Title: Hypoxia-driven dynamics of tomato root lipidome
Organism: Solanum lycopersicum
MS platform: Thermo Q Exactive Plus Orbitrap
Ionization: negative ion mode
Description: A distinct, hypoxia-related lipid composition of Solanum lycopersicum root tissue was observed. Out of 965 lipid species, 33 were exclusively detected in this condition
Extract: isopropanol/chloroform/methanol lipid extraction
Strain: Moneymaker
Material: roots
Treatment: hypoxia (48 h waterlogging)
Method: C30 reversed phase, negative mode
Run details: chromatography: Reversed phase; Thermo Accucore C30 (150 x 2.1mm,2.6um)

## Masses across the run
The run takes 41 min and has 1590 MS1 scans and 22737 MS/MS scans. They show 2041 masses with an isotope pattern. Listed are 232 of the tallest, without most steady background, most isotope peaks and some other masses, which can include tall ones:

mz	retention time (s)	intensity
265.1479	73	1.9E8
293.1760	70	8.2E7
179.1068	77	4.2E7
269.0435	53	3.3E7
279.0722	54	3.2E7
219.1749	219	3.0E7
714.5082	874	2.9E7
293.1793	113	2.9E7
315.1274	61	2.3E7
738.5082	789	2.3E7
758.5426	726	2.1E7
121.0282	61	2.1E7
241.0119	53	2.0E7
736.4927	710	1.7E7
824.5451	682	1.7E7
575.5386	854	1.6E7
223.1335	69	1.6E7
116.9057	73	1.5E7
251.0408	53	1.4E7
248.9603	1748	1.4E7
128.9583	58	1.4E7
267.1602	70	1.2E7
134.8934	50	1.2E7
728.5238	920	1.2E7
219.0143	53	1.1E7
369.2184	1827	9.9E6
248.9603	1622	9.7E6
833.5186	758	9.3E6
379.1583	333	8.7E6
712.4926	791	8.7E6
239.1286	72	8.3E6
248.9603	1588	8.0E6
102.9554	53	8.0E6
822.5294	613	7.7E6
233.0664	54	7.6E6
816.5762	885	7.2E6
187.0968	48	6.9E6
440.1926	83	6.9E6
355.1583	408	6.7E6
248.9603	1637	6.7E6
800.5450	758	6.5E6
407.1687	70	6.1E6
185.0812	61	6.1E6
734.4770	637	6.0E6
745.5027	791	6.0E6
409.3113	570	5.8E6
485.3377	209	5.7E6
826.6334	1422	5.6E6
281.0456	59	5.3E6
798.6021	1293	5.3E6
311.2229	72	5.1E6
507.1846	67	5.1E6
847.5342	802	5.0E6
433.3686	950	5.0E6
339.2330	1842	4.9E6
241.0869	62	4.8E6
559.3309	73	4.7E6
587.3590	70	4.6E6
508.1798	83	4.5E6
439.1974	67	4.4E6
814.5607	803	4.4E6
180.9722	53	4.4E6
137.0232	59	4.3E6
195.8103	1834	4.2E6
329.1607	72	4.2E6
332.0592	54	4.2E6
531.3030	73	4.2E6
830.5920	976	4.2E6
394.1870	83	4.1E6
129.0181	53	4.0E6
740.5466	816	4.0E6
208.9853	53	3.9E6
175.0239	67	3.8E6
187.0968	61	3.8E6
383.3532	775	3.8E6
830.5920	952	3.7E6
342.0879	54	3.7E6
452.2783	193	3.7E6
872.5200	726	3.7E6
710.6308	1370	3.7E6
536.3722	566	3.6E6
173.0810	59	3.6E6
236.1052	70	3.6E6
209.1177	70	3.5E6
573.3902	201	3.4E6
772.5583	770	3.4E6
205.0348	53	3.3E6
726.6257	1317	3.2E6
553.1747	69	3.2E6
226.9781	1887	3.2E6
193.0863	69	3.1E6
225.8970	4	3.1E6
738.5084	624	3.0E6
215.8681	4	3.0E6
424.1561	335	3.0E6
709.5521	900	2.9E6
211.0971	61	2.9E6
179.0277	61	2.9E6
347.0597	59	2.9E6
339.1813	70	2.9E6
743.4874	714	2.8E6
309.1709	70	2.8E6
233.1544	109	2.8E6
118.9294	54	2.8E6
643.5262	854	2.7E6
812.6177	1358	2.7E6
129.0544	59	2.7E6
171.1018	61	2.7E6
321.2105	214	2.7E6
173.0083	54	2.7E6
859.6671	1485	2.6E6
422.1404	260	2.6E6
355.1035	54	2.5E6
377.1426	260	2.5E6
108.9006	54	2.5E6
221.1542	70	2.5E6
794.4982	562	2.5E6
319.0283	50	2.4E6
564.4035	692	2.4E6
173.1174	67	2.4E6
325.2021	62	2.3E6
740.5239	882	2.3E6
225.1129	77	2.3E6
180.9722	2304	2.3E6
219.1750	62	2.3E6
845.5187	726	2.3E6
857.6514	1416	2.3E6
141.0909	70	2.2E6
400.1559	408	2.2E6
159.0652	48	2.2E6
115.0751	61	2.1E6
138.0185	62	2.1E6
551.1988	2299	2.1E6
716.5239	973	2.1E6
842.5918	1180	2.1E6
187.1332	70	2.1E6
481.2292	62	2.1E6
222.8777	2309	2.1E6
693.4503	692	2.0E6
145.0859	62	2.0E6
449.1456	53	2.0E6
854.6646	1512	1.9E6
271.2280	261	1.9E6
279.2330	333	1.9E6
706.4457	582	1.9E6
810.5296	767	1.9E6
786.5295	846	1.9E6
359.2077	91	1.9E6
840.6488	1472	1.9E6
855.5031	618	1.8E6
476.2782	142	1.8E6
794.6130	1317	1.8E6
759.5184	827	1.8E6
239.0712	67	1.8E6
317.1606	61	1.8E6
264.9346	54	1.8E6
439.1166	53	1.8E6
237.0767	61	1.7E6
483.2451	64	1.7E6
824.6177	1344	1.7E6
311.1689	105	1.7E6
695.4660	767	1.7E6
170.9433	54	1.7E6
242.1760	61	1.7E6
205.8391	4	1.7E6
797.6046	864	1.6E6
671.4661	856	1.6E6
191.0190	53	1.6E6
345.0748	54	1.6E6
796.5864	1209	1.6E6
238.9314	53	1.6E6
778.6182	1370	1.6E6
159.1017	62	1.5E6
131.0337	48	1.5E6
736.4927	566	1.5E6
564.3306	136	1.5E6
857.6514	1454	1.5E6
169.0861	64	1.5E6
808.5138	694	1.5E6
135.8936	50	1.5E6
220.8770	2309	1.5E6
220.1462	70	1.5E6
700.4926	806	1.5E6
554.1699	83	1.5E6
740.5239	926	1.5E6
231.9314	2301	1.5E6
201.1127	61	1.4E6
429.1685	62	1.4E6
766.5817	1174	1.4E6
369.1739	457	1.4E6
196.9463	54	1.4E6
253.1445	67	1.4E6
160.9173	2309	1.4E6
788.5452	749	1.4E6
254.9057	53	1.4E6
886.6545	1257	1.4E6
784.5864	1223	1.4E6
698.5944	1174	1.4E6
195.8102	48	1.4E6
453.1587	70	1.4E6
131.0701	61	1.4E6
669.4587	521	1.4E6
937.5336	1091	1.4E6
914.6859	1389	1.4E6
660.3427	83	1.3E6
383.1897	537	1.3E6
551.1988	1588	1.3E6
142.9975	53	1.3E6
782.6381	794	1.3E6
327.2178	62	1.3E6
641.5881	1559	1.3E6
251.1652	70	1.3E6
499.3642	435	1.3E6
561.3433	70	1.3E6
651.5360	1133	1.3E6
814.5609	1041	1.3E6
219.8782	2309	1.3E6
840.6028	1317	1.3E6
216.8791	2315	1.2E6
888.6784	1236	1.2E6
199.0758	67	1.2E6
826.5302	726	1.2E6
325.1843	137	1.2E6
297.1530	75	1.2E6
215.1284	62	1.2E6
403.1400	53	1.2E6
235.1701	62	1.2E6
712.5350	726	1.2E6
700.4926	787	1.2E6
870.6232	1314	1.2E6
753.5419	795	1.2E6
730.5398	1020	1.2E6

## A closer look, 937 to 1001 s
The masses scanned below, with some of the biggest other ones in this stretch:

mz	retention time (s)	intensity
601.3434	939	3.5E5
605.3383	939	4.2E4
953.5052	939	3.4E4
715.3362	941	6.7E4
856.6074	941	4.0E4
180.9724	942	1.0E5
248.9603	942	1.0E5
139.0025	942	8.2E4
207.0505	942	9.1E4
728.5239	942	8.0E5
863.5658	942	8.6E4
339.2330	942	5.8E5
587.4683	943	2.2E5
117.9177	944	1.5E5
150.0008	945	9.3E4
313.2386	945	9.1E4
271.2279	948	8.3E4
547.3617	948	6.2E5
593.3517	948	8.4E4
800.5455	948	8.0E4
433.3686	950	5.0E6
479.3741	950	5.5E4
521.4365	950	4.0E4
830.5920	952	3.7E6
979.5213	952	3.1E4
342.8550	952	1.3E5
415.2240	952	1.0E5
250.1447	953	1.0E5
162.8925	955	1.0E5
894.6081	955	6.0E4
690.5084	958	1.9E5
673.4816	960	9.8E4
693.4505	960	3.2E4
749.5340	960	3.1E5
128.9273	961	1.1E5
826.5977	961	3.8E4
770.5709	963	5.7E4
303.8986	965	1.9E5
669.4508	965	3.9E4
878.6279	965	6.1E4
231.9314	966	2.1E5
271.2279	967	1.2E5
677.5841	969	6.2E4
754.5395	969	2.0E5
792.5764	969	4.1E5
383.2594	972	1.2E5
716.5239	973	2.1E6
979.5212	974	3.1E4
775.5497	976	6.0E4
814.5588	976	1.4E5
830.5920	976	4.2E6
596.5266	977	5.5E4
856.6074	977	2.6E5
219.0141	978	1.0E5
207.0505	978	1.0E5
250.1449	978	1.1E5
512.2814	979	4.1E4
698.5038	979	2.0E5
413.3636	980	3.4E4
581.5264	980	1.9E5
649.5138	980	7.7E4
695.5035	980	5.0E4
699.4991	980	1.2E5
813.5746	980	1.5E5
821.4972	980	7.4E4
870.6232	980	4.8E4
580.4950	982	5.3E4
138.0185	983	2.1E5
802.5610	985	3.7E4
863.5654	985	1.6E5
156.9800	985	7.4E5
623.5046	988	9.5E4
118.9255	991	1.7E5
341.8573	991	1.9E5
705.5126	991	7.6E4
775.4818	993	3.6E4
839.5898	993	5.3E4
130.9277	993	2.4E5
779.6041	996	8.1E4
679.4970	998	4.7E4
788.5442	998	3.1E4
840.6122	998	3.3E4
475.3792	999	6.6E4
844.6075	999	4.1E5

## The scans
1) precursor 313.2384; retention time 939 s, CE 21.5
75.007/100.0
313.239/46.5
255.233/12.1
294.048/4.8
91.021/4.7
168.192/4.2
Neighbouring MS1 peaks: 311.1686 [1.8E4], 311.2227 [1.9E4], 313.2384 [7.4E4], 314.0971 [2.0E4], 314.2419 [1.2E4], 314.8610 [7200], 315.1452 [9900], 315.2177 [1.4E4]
Likely formula C18H34O4 ([M-H]-, ion C18H33O4-). Some main peaks are unassigned, so the spectrum may be mixed.

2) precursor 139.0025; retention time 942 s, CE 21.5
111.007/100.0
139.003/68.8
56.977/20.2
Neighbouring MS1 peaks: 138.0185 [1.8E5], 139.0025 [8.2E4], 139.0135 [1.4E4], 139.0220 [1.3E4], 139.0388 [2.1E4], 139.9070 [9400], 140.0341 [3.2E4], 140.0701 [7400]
Likely inorganic or metal-containing ion. This scan alone may not settle the call. (p = 0.78)

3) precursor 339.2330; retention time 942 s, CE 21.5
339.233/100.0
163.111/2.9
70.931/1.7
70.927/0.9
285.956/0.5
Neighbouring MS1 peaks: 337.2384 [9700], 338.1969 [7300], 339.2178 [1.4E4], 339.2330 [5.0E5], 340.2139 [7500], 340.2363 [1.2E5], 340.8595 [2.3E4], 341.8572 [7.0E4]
The ion is C23H31O2-. This scan alone may not settle the call.

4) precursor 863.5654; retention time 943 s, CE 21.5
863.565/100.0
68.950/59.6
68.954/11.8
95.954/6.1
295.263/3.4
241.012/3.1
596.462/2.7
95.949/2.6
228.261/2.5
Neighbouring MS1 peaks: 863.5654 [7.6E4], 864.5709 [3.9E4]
Ion formula probably C45H84O13P-.

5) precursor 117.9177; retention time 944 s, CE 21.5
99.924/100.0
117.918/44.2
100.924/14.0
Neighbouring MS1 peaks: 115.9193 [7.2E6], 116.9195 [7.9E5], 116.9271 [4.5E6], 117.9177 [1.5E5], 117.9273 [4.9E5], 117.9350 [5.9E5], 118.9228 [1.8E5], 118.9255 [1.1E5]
Likely inorganic or metal-containing ion. This scan alone may not settle the call. (p = 0.78) The spectrum may be mixed.

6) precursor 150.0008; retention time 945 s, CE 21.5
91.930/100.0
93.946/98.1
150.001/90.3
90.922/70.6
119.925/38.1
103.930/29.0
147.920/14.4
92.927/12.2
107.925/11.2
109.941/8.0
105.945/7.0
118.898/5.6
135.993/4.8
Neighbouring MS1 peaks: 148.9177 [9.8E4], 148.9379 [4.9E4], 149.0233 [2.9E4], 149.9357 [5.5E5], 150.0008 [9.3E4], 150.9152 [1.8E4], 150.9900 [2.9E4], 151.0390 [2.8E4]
Likely inorganic or metal-containing ion. (p = 0.80) The spectrum may be mixed.

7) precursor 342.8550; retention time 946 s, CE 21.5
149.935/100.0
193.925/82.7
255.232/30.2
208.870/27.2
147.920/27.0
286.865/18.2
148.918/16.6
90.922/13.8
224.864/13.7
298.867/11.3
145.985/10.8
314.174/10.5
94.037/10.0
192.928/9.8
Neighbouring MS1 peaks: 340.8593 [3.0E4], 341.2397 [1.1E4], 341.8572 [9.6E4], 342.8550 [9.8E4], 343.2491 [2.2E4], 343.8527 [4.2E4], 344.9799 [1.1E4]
Likely inorganic or metal-containing ion. (p = 0.80)

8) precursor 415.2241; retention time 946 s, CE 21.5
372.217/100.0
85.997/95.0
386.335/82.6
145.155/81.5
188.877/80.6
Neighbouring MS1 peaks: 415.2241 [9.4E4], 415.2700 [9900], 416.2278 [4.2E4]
Ion formula probably C23H31N2O5-. Some main peaks are unassigned, so the spectrum may be mixed.

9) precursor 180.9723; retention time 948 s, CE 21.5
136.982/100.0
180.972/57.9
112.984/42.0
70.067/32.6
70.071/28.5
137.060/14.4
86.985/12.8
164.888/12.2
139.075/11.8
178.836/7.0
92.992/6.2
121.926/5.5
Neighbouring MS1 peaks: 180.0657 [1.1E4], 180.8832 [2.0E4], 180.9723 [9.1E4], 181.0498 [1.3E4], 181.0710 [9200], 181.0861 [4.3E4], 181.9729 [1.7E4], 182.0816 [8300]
Likely inorganic or metal-containing ion. This scan alone may not settle the call. (p = 0.78) The spectrum may be mixed.

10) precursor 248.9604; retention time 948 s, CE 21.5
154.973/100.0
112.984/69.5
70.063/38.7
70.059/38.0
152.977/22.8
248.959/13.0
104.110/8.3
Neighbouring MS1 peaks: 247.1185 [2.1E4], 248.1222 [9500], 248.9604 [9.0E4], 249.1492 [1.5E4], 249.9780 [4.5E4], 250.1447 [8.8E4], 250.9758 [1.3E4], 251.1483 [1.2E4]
Likely inorganic or metal-containing ion. (p = 0.80)

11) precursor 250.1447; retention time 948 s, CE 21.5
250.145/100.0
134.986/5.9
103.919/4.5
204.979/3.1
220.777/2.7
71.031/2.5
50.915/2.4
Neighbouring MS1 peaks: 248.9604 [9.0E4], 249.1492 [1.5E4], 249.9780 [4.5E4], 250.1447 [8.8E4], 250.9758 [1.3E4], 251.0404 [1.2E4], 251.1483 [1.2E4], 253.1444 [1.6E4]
Likely inorganic or metal-containing ion. This scan alone may not settle the call. (p = 0.78)

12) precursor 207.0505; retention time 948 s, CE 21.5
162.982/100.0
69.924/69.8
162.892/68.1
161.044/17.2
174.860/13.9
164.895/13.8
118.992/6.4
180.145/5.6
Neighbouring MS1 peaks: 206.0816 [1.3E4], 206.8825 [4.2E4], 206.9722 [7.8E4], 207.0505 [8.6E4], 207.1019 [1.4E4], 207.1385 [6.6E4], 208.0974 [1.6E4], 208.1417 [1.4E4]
Likely inorganic or metal-containing ion. (p = 0.80) The spectrum may be mixed.

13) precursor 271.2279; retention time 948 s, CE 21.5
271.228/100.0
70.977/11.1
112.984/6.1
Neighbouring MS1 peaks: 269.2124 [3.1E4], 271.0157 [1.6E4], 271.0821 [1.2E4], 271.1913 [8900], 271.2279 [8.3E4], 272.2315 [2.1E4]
Ion formula probably C16H31O3-. This scan alone may not settle the call.

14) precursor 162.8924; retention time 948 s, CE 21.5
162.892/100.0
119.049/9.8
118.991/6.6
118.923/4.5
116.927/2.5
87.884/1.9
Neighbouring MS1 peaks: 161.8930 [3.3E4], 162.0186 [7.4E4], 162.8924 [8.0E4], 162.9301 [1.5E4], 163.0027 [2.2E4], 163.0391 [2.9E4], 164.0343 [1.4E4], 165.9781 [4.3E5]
Likely inorganic or metal-containing ion. This scan alone may not settle the call. (p = 0.78) The spectrum may be mixed.

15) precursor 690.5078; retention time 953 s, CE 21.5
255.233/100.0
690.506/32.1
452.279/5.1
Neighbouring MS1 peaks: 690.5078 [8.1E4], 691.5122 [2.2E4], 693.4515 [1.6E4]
Level 3: PE 16:0_16:0 | C37H74NO8P | [M-H]-.
Annotated peaks:
  690.506 precursor
  452.279 C21H43NO7P-
  255.233 C16H31O2-

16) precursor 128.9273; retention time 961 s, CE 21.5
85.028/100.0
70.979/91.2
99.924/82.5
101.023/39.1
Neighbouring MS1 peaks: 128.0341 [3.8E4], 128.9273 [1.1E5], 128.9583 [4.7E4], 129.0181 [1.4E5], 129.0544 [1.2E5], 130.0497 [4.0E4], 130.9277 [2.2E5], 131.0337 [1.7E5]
Likely inorganic or metal-containing ion. (p = 0.80) The spectrum may be mixed.

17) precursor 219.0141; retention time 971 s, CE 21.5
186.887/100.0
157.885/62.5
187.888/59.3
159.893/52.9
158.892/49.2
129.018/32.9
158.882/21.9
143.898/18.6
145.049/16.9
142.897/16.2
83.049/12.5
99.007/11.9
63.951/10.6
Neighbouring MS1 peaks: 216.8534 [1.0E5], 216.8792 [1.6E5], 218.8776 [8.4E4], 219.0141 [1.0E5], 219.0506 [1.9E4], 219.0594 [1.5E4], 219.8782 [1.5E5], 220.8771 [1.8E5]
Likely inorganic or metal-containing ion. (p = 0.80) The spectrum may be mixed.

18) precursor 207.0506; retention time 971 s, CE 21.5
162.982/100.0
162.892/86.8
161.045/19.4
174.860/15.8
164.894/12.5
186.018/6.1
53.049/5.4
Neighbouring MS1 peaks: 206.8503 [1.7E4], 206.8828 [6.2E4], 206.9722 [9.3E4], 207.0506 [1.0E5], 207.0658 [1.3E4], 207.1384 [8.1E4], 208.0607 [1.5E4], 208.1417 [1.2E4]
Likely inorganic or metal-containing ion. (p = 0.80) The spectrum may be mixed.

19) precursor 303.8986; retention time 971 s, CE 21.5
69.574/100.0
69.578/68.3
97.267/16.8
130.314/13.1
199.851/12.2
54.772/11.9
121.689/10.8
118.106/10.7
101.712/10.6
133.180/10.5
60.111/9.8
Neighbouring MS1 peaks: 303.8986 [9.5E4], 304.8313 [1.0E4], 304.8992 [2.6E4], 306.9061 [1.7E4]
Likely inorganic or metal-containing ion. This scan alone may not settle the call. (p = 0.78)

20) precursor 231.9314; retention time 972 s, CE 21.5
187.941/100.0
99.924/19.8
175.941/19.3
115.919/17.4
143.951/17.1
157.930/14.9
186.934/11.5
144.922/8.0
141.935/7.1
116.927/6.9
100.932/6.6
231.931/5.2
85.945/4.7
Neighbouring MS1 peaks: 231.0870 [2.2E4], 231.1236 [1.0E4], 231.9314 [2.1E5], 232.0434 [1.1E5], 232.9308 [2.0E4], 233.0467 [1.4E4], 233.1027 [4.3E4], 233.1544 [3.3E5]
Likely inorganic or metal-containing ion. (p = 0.80)

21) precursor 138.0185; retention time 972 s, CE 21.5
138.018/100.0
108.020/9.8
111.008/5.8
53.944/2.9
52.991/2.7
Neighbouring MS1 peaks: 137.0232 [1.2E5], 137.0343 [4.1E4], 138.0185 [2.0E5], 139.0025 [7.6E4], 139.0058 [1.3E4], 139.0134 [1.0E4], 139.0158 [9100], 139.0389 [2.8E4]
Likely inorganic or metal-containing ion. This scan alone may not settle the call. (p = 0.78)

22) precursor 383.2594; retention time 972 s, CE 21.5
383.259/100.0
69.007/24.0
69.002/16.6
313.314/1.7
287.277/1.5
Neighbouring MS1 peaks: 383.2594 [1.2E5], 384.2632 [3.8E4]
Ion formula probably C25H35O3-.

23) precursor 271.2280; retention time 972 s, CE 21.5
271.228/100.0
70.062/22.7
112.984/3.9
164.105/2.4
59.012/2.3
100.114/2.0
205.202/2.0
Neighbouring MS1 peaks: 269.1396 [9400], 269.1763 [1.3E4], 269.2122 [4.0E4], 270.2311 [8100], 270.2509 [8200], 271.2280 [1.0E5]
Ion formula probably C16H31O3-.

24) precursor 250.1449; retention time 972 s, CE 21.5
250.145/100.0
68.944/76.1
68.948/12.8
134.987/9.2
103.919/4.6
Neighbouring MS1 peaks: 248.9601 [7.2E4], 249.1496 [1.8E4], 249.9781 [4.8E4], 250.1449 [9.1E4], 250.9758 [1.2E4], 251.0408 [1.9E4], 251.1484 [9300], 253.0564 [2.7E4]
Likely inorganic or metal-containing ion. This scan alone may not settle the call. (p = 0.78)

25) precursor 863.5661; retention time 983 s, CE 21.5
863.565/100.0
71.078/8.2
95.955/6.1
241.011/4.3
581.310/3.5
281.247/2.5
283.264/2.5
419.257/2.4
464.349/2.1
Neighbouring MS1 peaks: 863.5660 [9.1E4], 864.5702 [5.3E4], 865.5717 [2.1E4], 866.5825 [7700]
Fragments are those of a phosphatidylinositol. Mass fits PI 18:0_18:1, C45H85O13P, as [M-H]-.
Annotated peaks:
  863.565 precursor
  581.310 C27H50O11P-
  464.349 C28H48O5-•
  419.257 C21H40O6P-
  283.264 C18H35O2-
  241.011 C6H10O8P-

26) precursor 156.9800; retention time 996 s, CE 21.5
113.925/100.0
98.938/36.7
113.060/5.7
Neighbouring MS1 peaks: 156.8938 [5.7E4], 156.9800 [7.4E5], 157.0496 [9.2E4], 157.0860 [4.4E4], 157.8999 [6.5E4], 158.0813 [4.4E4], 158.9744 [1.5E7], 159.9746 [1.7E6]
Likely inorganic or metal-containing ion. (p = 0.80)

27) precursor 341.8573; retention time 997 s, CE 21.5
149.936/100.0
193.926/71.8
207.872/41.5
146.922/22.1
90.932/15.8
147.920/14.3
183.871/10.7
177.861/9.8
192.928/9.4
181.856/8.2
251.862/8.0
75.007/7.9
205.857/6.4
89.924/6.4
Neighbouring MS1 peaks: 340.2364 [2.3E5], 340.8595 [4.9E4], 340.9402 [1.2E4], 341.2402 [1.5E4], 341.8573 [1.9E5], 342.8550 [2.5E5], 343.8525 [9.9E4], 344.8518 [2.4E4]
Likely inorganic or metal-containing ion. (p = 0.80)

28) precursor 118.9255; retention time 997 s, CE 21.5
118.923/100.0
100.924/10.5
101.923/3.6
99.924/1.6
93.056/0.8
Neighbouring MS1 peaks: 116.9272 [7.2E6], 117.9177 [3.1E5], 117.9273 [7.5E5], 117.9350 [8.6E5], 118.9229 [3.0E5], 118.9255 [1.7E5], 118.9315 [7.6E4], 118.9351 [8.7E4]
Likely inorganic or metal-containing ion. (p = 0.80) The spectrum may be mixed.

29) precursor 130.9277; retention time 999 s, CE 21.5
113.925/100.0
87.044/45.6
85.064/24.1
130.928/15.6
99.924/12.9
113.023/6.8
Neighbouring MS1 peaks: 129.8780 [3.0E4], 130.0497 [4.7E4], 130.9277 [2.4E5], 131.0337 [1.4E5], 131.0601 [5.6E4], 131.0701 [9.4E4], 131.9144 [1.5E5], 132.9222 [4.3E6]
Likely inorganic or metal-containing ion. (p = 0.80) The spectrum may be mixed.

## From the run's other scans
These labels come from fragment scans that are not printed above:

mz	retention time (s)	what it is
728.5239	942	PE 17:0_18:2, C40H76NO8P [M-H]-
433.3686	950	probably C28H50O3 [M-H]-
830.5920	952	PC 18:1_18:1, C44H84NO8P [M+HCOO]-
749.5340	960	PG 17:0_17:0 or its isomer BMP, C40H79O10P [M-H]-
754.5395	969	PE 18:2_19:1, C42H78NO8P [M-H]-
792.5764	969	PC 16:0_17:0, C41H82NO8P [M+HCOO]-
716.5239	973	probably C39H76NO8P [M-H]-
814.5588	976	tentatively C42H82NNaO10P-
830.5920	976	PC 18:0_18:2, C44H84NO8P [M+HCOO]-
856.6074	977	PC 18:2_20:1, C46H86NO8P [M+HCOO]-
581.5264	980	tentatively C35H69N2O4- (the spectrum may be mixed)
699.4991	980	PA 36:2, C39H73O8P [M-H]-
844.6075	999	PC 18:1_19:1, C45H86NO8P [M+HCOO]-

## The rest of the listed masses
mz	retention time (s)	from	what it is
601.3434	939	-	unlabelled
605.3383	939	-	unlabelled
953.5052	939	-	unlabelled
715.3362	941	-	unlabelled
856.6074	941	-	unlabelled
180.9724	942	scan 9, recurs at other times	probably an inorganic or metal-containing ion (perhaps background, or a peak's tail)
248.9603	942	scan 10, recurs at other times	probably an inorganic or metal-containing ion (perhaps background, or a peak's tail)
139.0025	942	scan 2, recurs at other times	probably an inorganic or metal-containing ion (perhaps background, or a peak's tail)
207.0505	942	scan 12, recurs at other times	probably an inorganic or metal-containing ion (perhaps background, or a peak's tail)
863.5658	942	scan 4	tentatively C45H84O13P-
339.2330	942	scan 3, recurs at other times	probably C23H31O2- (perhaps background, or a peak's tail)
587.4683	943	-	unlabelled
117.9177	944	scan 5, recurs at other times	probably an inorganic or metal-containing ion (perhaps background, or a peak's tail)
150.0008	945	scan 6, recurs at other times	probably an inorganic or metal-containing ion (perhaps background, or a peak's tail)
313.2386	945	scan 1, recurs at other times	probably C18H34O4 [M-H]- (the spectrum may be mixed) (perhaps background, or a peak's tail)
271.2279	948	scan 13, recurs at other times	tentatively C16H31O3- (perhaps background, or a peak's tail)
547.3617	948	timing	probably [M+CF3COO]- of the molecule that gives 433.3686 (C28H50O3)
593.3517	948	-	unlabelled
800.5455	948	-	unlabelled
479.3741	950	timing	probably [M+HCOO]- of the molecule that gives 433.3686 (C28H50O3)
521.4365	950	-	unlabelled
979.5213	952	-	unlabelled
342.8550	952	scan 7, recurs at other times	probably an inorganic or metal-containing ion (perhaps background, or a peak's tail)
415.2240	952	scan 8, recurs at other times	tentatively C23H31N2O5- (the spectrum may be mixed) (perhaps background, or a peak's tail)
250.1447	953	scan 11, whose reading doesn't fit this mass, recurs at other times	unlabelled (perhaps background, or a peak's tail)
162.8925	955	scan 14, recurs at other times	probably an inorganic or metal-containing ion (perhaps background, or a peak's tail)
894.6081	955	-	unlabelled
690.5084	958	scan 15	PE 16:0_16:0, C37H74NO8P [M-H]-
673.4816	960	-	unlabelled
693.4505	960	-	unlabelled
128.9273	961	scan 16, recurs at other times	probably an inorganic or metal-containing ion (perhaps background, or a peak's tail)
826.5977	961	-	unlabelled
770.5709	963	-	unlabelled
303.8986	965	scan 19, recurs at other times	probably an inorganic or metal-containing ion (perhaps background, or a peak's tail)
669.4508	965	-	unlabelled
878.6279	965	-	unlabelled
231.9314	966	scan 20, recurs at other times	probably an inorganic or metal-containing ion (perhaps background, or a peak's tail)
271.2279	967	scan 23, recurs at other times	tentatively C16H31O3- (perhaps background, or a peak's tail)
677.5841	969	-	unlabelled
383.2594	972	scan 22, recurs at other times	tentatively C25H35O3- (perhaps background, or a peak's tail)
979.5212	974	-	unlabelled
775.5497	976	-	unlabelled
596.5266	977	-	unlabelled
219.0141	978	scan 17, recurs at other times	probably an inorganic or metal-containing ion (perhaps background, or a peak's tail)
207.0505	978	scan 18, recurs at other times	probably an inorganic or metal-containing ion (perhaps background, or a peak's tail)
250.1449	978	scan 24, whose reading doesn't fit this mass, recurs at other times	unlabelled (perhaps background, or a peak's tail)
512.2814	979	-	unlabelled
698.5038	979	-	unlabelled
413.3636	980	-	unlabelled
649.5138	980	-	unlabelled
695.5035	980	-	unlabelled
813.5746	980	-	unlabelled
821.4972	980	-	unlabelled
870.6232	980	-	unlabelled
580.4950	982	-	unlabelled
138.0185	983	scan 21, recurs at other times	probably an inorganic or metal-containing ion (perhaps background, or a peak's tail)
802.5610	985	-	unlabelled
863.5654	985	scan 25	PI 18:0_18:1, C45H85O13P [M-H]-
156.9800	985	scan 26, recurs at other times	probably an inorganic or metal-containing ion (perhaps background, or a peak's tail)
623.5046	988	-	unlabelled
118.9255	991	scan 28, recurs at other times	probably an inorganic or metal-containing ion (perhaps background, or a peak's tail)
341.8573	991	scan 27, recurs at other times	probably an inorganic or metal-containing ion (perhaps background, or a peak's tail)
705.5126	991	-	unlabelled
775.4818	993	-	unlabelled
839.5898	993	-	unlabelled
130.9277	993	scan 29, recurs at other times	probably an inorganic or metal-containing ion (perhaps background, or a peak's tail)
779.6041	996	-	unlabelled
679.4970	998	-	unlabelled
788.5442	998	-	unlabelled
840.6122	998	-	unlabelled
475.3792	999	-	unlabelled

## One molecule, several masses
- At 950 s, 3 masses probably come from one molecule, C28H50O3: 433.3686 [M-H]-, 479.3741 [M+HCOO]- and 547.3617 [M+CF3COO]-.